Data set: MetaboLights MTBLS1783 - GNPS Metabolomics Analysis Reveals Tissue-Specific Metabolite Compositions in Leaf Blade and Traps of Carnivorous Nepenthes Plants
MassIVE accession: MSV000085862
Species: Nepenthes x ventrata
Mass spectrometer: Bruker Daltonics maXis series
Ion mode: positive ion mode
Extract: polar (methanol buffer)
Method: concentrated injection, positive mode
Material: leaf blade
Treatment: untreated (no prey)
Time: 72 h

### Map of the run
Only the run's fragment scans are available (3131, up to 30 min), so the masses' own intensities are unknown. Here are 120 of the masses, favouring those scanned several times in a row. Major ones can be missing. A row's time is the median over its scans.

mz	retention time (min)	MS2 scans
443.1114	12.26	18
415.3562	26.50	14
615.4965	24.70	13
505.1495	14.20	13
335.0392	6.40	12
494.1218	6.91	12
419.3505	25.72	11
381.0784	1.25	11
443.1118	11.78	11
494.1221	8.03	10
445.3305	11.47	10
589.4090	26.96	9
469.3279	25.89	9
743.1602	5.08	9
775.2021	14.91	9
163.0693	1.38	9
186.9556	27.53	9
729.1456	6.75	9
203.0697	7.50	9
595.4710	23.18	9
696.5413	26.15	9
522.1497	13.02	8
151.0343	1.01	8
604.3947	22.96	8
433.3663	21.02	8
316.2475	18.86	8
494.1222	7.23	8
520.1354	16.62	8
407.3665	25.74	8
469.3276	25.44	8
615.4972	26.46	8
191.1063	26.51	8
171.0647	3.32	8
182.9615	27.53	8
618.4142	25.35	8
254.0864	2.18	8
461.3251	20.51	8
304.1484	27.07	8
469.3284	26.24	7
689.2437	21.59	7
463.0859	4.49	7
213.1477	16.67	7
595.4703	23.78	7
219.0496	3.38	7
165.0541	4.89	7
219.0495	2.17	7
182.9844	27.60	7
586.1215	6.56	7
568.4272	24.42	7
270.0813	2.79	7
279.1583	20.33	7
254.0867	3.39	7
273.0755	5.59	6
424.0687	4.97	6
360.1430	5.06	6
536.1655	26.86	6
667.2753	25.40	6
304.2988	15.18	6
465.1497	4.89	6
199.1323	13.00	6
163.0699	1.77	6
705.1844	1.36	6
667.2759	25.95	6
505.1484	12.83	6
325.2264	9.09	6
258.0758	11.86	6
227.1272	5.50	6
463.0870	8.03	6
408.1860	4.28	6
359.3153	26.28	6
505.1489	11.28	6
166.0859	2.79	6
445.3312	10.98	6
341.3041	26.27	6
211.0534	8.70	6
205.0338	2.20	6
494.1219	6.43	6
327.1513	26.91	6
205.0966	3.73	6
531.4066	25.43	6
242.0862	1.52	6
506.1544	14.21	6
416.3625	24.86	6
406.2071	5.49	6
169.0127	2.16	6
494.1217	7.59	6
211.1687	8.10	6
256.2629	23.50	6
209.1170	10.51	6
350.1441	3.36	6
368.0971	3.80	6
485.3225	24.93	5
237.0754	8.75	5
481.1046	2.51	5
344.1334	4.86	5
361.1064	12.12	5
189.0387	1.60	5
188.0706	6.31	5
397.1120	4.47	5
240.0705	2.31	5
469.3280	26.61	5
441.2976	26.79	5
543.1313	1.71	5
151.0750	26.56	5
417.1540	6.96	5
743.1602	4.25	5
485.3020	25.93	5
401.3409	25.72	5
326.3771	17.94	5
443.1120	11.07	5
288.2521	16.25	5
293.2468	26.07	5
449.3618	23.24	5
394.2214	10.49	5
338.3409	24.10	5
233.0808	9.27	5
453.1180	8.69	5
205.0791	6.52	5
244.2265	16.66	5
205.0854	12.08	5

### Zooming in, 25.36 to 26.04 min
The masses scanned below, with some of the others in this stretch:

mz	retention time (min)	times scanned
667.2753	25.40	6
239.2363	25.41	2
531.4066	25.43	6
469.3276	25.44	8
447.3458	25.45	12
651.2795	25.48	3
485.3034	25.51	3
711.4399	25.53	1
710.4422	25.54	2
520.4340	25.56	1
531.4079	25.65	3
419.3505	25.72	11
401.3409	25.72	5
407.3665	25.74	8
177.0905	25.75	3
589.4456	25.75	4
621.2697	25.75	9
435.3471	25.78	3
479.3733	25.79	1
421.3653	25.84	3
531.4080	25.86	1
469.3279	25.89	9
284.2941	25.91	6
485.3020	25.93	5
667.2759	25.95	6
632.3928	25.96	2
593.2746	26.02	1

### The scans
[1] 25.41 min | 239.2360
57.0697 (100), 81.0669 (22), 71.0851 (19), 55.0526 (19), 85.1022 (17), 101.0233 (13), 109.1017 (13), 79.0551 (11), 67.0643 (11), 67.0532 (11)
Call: The ion is C16H31O+. Estimated probability 1.00.
Peaks: m/z 57.0697 C4H9+ (C12H22O lost); m/z 67.0532 C5H7+ (C11H24O lost); m/z 71.0851 C5H11+ (C11H20O lost); m/z 109.1017 C8H13+ (C8H18O lost)

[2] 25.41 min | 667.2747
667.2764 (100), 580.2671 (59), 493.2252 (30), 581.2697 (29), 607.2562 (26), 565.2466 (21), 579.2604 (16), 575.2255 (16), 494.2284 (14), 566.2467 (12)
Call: Precursor loses C2H4O2 to 607.2562.

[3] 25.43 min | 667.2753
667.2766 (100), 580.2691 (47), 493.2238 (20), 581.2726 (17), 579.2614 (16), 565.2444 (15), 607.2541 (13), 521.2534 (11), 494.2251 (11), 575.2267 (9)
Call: Precursor loses C2H4O2 to 607.2541.

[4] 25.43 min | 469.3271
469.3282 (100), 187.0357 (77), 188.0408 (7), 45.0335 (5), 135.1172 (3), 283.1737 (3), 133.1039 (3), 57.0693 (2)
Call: Tentative composition C30H45O4+. This scan alone may not settle the call.

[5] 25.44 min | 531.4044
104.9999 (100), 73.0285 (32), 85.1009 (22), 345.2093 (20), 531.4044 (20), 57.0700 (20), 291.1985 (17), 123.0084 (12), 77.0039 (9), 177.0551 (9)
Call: Likely formula C30H58O5S ([M+H]+, ion C30H59O5S+). Estimated probability 0.92. Likely class: Carboxylic acids and derivatives.
Peaks: m/z 57.0700 C4H9+; m/z 73.0285 C3H5O2+; m/z 85.1009 C6H13+; m/z 104.9999 C3H5O2S+; m/z 291.1985 C15H31O3S+; m/z 345.2093 C18H33O4S+ (C12H26O lost); m/z 531.4044 C30H59O5S+ precursor

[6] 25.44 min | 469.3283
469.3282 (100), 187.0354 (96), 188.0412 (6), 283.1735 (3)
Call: Tentative composition C30H45O4+. This scan alone may not settle the call.

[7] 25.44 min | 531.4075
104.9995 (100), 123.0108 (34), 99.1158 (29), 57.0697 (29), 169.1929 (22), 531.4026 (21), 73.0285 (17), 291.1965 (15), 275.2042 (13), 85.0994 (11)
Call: Likely formula C30H58O5S ([M+H]+, ion C30H59O5S+). Estimated probability 0.79. Likely class: Carboxylic acids and derivatives.
Peaks: m/z 57.0697 C4H9+; m/z 73.0285 C3H5O2+; m/z 99.1158 C7H15+; m/z 104.9995 C3H5O2S+; m/z 123.0108 C3H7O3S+; m/z 275.2042 C15H31O2S+; m/z 291.1965 C15H31O3S+; m/z 531.4026 C30H59O5S+ precursor
Possible structures for C30H58O5S [M+H]+ (probability): Didodecyl 3,3'-sulphinylbispropionate, CCCCCCCCCCCCOC(=O)CC[S+]([O-])CCC(=O)OCCCCCCCCCCCC, p=0.19; CCCCCCCCCCCCOC(=O)CCSCCC(=O)OCCCCCCC(O)CCCCC, p=0.08; not listed, p=0.73

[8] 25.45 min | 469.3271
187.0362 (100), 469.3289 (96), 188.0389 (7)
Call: Tentative composition C30H45O4+. This scan alone may not settle the call. Much of the strong signal is not assigned to this ion.

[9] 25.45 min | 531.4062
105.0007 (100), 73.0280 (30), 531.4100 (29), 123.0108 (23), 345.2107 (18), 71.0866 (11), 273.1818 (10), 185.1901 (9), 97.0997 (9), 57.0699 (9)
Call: [M+H]+ of C30H58O5S; probably CCCCCCCCCCCCOC(=O)CCSCCC(=O)OCCCCCCC(O)CCCCC or a near isomer. Estimated probability 0.75. Likely class: Carboxylic acids and derivatives.
Peaks: m/z 57.0699 C4H9+; m/z 73.0280 C3H5O2+; m/z 105.0007 C3H5O2S+; m/z 123.0108 C3H7O3S+; m/z 185.1901 C12H25O+; m/z 531.4100 C30H59O5S+ precursor
Possible structures for C30H58O5S [M+H]+ (probability): CCCCCCCCCCCCOC(=O)CCSCCC(=O)OCCCCCCC(O)CCCCC, p=0.20; Didodecyl 3,3'-sulphinylbispropionate, CCCCCCCCCCCCOC(=O)CC[S+]([O-])CCC(=O)OCCCCCCCCCCCC, p=0.18; CCCCCCCCCCCCOC(=O)CCSCC(O)C(=O)OCCCCCCCCCCCC, p=0.04; not listed, p=0.58

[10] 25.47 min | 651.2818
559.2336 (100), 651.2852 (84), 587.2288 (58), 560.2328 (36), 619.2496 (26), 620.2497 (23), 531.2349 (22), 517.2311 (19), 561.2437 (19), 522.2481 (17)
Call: No confident match or formula.

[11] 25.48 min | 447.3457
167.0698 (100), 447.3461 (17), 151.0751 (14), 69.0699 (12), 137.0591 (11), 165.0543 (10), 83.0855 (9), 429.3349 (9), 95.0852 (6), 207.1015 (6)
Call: The ion is C28H47O4+. Estimated probability 0.91.
Peaks: m/z 69.0699 C5H9+; m/z 83.0855 C6H11+; m/z 95.0852 C7H11+; m/z 137.0591 C8H9O2+; m/z 151.0751 C9H11O2+; m/z 165.0543 C9H9O3+; m/z 167.0698 C9H11O3+; m/z 207.1015 C12H15O3+; m/z 429.3349 C28H45O3+ (H2O lost); m/z 447.3461 C28H47O4+ precursor

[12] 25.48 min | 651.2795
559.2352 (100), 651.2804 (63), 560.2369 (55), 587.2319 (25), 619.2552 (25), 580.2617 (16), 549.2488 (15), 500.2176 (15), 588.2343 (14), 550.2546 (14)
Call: Tentative composition C37H39N4O7+. Estimated probability 0.84. Likely class: Tetrapyrroles and derivatives.
Peaks: m/z 549.2488 C33H33N4O4+ (C4H6O3 lost); m/z 559.2352 C34H31N4O4+ (C3H8O3 lost); m/z 560.2369 C31H34N3O7+ (C6H5N lost); m/z 619.2552 C36H35N4O6+ (CH4O lost); m/z 651.2804 C37H39N4O7+ precursor

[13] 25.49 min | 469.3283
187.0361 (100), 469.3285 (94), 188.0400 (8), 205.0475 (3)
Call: Tentative composition C30H45O4+. This scan alone may not settle the call. Much of the strong signal is not assigned to this ion.

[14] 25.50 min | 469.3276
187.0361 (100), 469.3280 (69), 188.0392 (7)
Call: Tentative composition C30H45O4+. This scan alone may not settle the call. Much of the strong signal is not assigned to this ion.

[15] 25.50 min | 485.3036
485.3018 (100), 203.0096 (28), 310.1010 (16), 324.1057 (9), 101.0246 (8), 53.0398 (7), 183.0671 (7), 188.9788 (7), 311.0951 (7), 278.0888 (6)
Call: No annotation.

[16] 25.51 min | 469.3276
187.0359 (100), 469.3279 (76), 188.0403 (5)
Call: Tentative composition C30H45O4+. This scan alone may not settle the call. Much of the strong signal is not assigned to this ion.

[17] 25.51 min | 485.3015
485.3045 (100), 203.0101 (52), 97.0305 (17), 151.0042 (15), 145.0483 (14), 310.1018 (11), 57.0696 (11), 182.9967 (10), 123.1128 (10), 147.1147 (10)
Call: Fragments with one fitting formula: 57.0696 C4H9+.

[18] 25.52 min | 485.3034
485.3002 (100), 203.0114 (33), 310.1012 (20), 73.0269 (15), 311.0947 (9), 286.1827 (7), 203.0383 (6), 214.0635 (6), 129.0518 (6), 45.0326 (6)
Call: Fragments with one fitting formula: 45.0326 C2H5O+.

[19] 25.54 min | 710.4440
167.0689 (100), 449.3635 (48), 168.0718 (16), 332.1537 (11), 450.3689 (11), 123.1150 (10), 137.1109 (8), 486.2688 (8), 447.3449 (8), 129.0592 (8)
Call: Not annotated.

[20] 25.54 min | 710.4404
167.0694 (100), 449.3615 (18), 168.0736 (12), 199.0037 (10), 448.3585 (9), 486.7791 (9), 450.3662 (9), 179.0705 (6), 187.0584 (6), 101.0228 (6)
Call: Fragments with one fitting formula: 101.0228 C4H5O3+.

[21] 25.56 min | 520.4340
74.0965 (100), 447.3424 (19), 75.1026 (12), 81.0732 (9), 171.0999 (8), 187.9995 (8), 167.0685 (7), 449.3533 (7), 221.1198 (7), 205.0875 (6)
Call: Tentative composition C32H58NO4+. This scan alone may not settle the call. Estimated probability 0.79.
Peaks: m/z 74.0965 C4H12N+

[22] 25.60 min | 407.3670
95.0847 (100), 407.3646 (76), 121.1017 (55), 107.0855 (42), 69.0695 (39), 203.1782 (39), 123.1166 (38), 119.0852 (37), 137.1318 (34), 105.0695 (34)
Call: The ion is C30H47+. Estimated probability 0.97.
Peaks: m/z 69.0695 C5H9+; m/z 95.0847 C7H11+; m/z 105.0695 C8H9+; m/z 107.0855 C8H11+; m/z 119.0852 C9H11+; m/z 121.1017 C9H13+; m/z 123.1166 C9H15+; m/z 137.1318 C10H17+; m/z 203.1782 C15H23+; m/z 407.3646 C30H47+ precursor

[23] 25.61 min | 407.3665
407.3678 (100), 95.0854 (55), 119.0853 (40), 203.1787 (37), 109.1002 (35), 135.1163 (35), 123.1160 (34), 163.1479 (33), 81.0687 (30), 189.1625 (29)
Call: The ion is C30H47+. Estimated probability 0.97.
Peaks: m/z 81.0687 C6H9+; m/z 95.0854 C7H11+; m/z 109.1002 C8H13+; m/z 119.0853 C9H11+; m/z 123.1160 C9H15+; m/z 135.1163 C10H15+; m/z 163.1479 C12H19+; m/z 189.1625 C14H21+; m/z 203.1787 C15H23+; m/z 407.3678 C30H47+ precursor

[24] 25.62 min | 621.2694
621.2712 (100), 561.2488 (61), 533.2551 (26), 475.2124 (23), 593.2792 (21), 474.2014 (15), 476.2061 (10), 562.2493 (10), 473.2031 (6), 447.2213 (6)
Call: Precursor loses C2H4O2 to 561.2488, C6H10O4 to 475.2124.

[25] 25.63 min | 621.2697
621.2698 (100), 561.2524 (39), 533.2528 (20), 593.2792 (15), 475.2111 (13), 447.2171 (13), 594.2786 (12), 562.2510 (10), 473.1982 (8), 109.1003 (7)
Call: Precursor loses C6H10O4 to 475.2111. Fragments with one fitting formula: 109.1003 C8H13+.

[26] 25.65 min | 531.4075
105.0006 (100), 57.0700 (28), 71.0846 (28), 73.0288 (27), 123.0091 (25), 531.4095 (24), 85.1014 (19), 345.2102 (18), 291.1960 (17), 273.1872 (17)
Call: Level 3: C30H58O5S | [M+H]+ | O=C(CCSCCC(=O)OCCCCCCCCCCCC)OCCCCCCC(O)CCCCC or isomer The spectrum does not place double bonds or branches. Compound class: Organic acids and derivatives / Carboxylic acids and derivatives.
Peaks: m/z 71.0846 C5H11+; m/z 73.0288 C3H5O2+; m/z 85.1014 C6H13+; m/z 105.0006 C3H5O2S+; m/z 273.1872 C15H29O2S+; m/z 291.1960 C18H27O3+; m/z 345.2102 C18H33O4S+ (C12H26O lost); m/z 531.4095 C30H59O5S+ precursor

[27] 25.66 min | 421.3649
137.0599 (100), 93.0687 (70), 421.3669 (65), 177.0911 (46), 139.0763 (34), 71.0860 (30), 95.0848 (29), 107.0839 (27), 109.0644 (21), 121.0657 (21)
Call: Likely formula C27H48O3 ([M+H]+, ion C27H49O3+). This scan alone may not settle the call. Estimated probability 0.82.
Peaks: m/z 71.0860 C5H11+; m/z 93.0687 C7H9+; m/z 95.0848 C7H11+; m/z 109.0644 C7H9O+; m/z 137.0599 C8H9O2+; m/z 177.0911 C11H13O2+; m/z 421.3669 C27H49O3+ precursor
Possible structures for C27H48O3 [M+H]+ (probability): Cholestane-3,5,6-triol, CC(C)CCCC(C)C1CCC2C3CC(O)C4(O)CC(O)CCC4(C)C3CCC12C, p=0.38; CC(C)CCCC(C)C1CCC2C(CCO)C(C3(C)CCC(O)CC3=O)CCC12C, p=0.04; CC(C)CCCC(C)C1CCC2C3CCC4(O)C(O)C(O)CCC4(C)C3CCC12C, p=0.04; CC(C)CCCC(C)C1CCC2C3CCC4(OO)CC(O)CCC4(C)C3CCC12C, p=0.03; not listed, p=0.51

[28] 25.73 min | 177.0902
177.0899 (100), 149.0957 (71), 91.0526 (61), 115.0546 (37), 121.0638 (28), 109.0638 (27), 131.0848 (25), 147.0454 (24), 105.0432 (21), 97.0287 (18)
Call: The ion is C11H13O2+. Estimated probability 0.99.
Peaks: m/z 97.0287 C5H5O2+ (C6H8 lost); m/z 109.0638 C7H9O+ (C4H4O lost); m/z 115.0546 C9H7+ (C2H6O2 lost); m/z 121.0638 C8H9O+ (C3H4O lost); m/z 131.0848 C10H11+ (CH2O2 lost); m/z 149.0957 C10H13O+ (CO lost); m/z 177.0899 C11H13O2+ precursor
Possible structures for C11H12O2 [M+H]+ (probability): 6-Methoxy-1-tetralone, COc1ccc2c(c1)CCCC2=O, p=0.20; 3-(4-methoxyphenyl)-2-methylprop-2-enal, COc1ccc(C=C(C)C=O)cc1, p=0.13; 7-Methoxy-3,4-dihydro-1(2H)-naphthalenone, COc1ccc2c(c1)C(=O)CCC2, p=0.07; not listed, p=0.60

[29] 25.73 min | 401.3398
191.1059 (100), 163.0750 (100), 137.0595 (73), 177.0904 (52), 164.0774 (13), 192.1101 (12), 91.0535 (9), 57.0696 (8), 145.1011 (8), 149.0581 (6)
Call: The ion is C27H45O2+. Estimated probability 0.99.
Peaks: m/z 57.0696 C4H9+; m/z 91.0535 C7H7+; m/z 137.0595 C8H9O2+; m/z 145.1011 C11H13+; m/z 163.0750 C10H11O2+; m/z 177.0904 C11H13O2+; m/z 191.1059 C12H15O2+

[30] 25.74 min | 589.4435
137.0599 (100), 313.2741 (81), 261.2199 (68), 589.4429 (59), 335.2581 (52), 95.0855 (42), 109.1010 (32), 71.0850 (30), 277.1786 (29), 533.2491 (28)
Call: Tentative composition C36H61O6+. This scan alone may not settle the call. Estimated probability 0.82.
Peaks: m/z 71.0850 C5H11+; m/z 95.0855 C7H11+; m/z 109.1010 C8H13+; m/z 137.0599 C8H9O2+; m/z 261.2199 C18H29O+; m/z 277.1786 C17H25O3+; m/z 313.2741 C19H37O3+; m/z 335.2581 C21H35O3+; m/z 589.4429 C36H61O6+ precursor

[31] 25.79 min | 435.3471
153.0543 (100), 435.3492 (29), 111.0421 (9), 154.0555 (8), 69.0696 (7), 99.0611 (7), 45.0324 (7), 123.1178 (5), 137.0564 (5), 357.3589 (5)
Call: Tentative composition C27H47O4+. Estimated probability 0.81.
Peaks: m/z 45.0324 C2H5O+; m/z 69.0696 C5H9+; m/z 153.0543 C8H9O3+; m/z 435.3492 C27H47O4+ precursor

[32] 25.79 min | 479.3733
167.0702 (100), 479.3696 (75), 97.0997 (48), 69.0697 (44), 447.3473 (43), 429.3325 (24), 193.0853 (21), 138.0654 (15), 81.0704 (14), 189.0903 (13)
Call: Precursor loses CH4O to 447.3473. Fragments with one fitting formula: 138.0654 C6H8N3O+, 81.0704 C6H9+, 69.0697 C5H9+.

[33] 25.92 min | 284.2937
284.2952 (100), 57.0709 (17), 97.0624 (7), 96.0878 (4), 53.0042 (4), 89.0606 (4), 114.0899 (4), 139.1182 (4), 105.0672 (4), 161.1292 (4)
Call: Tentative composition C18H38NO+.

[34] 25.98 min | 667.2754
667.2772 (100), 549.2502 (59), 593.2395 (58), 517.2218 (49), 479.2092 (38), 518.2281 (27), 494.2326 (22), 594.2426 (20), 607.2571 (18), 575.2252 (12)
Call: Tentative composition C37H39N4O8+. This spectrum alone may not be enough to confirm it. Estimated probability 0.55.
Peaks: m/z 494.2326 C32H32NO4+ (C5H7N3O4 lost); m/z 549.2502 C33H33N4O4+ (C4H6O4 lost); m/z 575.2252 C34H31N4O5+ (C3H8O3 lost); m/z 593.2395 C34H33N4O6+ (C3H6O2 lost); m/z 667.2772 C37H39N4O8+ precursor

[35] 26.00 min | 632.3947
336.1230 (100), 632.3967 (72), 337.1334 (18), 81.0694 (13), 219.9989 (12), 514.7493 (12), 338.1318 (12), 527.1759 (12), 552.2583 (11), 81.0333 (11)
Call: Fragments with one fitting formula: 81.0694 C6H9+, 81.0333 C5H5O+.

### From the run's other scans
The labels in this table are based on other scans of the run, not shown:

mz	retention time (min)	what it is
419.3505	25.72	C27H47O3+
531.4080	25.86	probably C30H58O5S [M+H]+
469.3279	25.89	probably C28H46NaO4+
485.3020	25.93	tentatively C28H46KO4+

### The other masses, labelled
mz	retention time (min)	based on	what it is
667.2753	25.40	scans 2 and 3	unknown
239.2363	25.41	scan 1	C16H31O+
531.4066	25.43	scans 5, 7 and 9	likely CCCCCCCCCCCCOC(=O)CCSCCC(=O)OCCCCCCC(O)CCCCC or an isomer, C30H58O5S [M+H]+, usually a lab contaminant
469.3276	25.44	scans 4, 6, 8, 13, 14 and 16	tentatively C30H45O4+
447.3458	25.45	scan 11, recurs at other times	C28H47O4+ (perhaps background, or a peak's tail)
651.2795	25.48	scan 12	tentatively C37H39N4O7+
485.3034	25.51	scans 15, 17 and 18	unknown
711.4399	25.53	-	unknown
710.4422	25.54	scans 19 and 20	unknown
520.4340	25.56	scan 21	tentatively C32H58NO4+
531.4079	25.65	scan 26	tentatively CCCCCCCCCCCCOC(=O)CCSCCC(=O)OCCCCCCC(O)CCCCC or an isomer, C30H58O5S [M+H]+, usually a lab contaminant
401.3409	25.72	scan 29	C27H45O2+
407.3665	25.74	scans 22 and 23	C30H47+
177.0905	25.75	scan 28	C11H13O2+
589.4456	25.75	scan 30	tentatively C36H61O6+
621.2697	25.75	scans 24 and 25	unknown
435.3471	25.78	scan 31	tentatively C27H47O4+
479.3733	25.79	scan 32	unknown
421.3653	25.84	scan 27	probably C27H48O3 [M+H]+
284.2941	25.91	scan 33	tentatively C18H38NO+
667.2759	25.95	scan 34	tentatively C37H39N4O8+
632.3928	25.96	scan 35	unknown
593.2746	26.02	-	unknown